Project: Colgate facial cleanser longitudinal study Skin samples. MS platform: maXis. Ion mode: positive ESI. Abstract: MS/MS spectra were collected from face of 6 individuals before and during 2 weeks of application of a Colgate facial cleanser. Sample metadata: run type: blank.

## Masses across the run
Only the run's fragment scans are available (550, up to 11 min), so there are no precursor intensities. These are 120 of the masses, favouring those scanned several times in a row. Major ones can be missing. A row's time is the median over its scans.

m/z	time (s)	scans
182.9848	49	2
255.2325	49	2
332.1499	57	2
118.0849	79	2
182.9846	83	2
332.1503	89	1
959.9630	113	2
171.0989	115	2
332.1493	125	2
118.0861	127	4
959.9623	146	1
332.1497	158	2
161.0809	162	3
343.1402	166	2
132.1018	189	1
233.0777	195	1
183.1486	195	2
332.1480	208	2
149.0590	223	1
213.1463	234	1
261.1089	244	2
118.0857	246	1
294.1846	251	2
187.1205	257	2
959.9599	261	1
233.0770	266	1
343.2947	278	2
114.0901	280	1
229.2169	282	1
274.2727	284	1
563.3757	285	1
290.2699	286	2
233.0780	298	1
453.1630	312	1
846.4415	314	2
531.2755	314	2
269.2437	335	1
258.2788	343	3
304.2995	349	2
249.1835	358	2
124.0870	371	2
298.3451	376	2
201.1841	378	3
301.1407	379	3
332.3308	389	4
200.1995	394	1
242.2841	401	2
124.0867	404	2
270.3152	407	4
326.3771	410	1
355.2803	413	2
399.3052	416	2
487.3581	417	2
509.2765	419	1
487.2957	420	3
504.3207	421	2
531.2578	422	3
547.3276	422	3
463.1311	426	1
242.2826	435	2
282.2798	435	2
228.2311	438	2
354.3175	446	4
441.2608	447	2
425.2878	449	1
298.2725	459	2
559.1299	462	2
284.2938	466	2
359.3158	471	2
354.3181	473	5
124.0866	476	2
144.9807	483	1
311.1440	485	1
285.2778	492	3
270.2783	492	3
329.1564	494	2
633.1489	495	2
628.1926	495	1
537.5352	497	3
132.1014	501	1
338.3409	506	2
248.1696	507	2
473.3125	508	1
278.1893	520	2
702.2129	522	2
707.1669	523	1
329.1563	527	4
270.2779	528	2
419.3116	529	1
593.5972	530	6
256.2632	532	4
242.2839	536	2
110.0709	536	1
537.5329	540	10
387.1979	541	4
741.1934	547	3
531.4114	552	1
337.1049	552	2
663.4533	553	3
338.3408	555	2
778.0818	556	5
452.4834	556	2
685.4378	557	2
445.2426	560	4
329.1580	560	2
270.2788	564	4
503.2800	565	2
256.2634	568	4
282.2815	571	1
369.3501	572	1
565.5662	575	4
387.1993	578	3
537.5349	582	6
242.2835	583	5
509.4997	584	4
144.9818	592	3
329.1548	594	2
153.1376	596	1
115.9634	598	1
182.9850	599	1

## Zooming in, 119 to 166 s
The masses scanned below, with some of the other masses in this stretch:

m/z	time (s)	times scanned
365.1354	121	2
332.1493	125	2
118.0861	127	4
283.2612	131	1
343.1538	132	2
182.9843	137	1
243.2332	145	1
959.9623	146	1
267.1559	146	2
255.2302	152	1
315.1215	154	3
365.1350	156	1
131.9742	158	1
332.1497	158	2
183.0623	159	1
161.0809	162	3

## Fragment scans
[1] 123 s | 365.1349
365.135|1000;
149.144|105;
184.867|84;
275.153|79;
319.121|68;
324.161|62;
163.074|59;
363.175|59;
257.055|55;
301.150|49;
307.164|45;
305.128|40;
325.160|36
Ion formula probably C20H22NaO5+. This ion alone may not settle the call.

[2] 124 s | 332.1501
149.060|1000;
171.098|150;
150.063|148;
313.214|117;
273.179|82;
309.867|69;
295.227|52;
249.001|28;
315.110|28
Ion C18H22NO5+, likely [M+NH4]+ of C18H18O5; structure open. Estimated probability 0.72.
Fragment ions: 149.060 C9H9O2+
Structure candidates for C18H18O5 [M+NH4]+, most likely first: Diethylene glycol dibenzoate, O=C(OCCOCCOC(=O)c1ccccc1)c1ccccc1: 0.22; other: 0.78

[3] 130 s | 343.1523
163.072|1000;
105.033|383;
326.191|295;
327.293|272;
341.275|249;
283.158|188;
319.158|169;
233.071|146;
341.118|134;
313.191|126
Ion formula probably C20H23O5+. Some main peaks are unassigned, so the spectrum may be mixed.

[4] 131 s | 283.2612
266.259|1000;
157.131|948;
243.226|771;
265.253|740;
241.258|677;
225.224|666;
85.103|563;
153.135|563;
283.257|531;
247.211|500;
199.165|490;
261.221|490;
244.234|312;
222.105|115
Ion formula probably C18H35O2+. This scan alone may not settle the call. Some main peaks are unassigned, so the spectrum may be mixed.

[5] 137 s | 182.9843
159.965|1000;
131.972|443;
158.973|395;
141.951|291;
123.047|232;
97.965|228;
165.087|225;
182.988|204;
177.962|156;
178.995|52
Likely inorganic or metal-containing ion. This scan alone may not settle the call. Estimated probability 0.76.

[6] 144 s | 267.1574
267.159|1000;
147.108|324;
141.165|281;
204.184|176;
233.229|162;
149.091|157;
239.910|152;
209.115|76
Ion formula probably C15H23O4+. This scan alone may not settle the call.

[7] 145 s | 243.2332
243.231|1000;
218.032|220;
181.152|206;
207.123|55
Ion formula probably C15H31O2+. This scan alone may not settle the call.

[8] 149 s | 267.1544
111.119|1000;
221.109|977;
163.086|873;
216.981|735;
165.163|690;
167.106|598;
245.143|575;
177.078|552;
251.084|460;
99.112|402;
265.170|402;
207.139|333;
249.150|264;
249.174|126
Ion formula C13H24NaO4+; adduct and structure open. This scan alone may not settle the call.

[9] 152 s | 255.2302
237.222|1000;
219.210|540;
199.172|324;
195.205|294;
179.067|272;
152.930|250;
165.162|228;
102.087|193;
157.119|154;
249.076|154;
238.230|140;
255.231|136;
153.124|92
Ion C16H31O2+, likely [M+H]+ of C16H30O2; structure open. Estimated probability 0.72.
Fragment ions: 165.162 C12H21+ (loss of C4H10O2); 219.210 C16H27+ (loss of 2 H2O); 237.222 C16H29O+ (loss of H2O); 255.231 C16H31O2+ (precursor)
Structure candidates for C16H30O2 [M+H]+, most likely first: 13-butyl-oxacyclotridecan-2-one, CCCCC1CCCCCCCCCCC(=O)O1: 0.14; 14-propyl-oxacyclotetradecan-2-one, CCCC1CCCCCCCCCCCC(=O)O1: 0.04; other: 0.82

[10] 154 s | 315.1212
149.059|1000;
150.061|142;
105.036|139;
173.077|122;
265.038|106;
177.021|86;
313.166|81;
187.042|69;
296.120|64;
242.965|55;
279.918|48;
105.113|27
[M+H]+ of C18H18O5; a weak lead is Diethylene glycol dibenzoate, O=C(OCCOCCOC(=O)c1ccccc1)c1ccccc1 or something close to it. This scan alone may not settle the call. Estimated probability 0.54.
Fragment ions: 149.059 C9H9O2+
Structure candidates for C18H18O5 [M+H]+, most likely first: Diethylene glycol dibenzoate, O=C(OCCOCCOC(=O)c1ccccc1)c1ccccc1: 0.34; other: 0.66

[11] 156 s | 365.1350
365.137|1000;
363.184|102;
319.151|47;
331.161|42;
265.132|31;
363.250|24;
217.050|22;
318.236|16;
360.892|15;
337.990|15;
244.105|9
Ion formula probably C20H22NaO5+. This ion alone may not settle the call.

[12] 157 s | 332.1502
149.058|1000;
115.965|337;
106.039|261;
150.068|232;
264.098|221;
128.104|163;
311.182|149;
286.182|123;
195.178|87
Ion formula probably C18H22NO5+. This scan alone may not settle the call. Some main peaks are unassigned, so the spectrum may be mixed.

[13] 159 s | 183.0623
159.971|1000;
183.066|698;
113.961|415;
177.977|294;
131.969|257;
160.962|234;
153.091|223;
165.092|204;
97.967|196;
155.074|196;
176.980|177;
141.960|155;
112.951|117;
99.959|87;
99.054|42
Likely inorganic or metal-containing ion. This scan alone may not settle the call. Estimated probability 0.60.

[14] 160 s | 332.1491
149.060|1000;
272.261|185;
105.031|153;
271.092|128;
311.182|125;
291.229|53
Ion formula probably C18H22NO5+. Estimated probability 0.87.
Fragment ions: 149.060 C9H9O2+

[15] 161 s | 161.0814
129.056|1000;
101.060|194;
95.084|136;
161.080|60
Ion C7H13O4+, likely [M+H]+ of C7H12O4; structure open.

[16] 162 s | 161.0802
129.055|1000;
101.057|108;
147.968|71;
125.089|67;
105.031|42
Ion C7H13O4+, likely [M+H]+ of C7H12O4; structure open. This scan alone may not settle the call. Estimated probability 0.81.
Fragment ions: 129.055 C6H9O3+ (loss of CH4O)
Structure candidates for C7H12O4 [M+H]+, most likely first: Dimethyl glutarate, COC(=O)CCCC(=O)OC: 0.11; dimethyl 2-methylbutanedioate, COC(=O)CC(C)C(=O)OC: 0.09; Methyl hexanedioate, COC(=O)CCCCC(=O)O: 0.03; other: 0.77

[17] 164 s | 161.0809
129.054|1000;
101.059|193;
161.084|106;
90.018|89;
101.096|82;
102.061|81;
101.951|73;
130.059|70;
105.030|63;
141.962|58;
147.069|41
Ion C7H13O4+, likely [M+H]+ of C7H12O4; structure open. This scan alone may not settle the call. Estimated probability 0.81.
Fragment ions: 101.059 C5H9O2+ (loss of C2H4O2); 129.054 C6H9O3+ (loss of CH4O)

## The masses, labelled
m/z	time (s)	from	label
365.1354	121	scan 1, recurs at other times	tentatively C20H22NaO5+ (perhaps background, or a peak's tail)
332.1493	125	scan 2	probably C18H18O5 [M+NH4]+
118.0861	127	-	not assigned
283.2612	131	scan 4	tentatively C18H35O2+ (the spectrum may be mixed)
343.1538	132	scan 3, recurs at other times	tentatively C20H23O5+ (the spectrum may be mixed) (perhaps background, or a peak's tail)
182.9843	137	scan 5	probably an inorganic or metal-containing ion
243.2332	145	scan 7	tentatively C15H31O2+
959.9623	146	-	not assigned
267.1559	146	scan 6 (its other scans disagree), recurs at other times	tentatively C15H23O4+ (perhaps background, or a peak's tail)
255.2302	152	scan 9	probably C16H30O2 [M+H]+
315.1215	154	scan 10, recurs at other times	tentatively Diethylene glycol dibenzoate or an isomer, C18H18O5 [M+H]+, usually a lab contaminant (perhaps background, or a peak's tail)
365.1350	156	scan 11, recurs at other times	tentatively C20H22NaO5+ (perhaps background, or a peak's tail)
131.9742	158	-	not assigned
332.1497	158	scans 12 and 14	tentatively C18H22NO5+ (the spectrum may be mixed)
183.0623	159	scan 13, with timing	probably [M+Na]+ of the molecule that gives 161.0809 (C7H12O4)
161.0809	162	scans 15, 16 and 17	probably C7H12O4 [M+H]+

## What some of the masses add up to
- At 162 s, 2 masses probably come from one molecule, C7H12O4: 161.0809 [M+H]+ and 183.0623 [M+Na]+.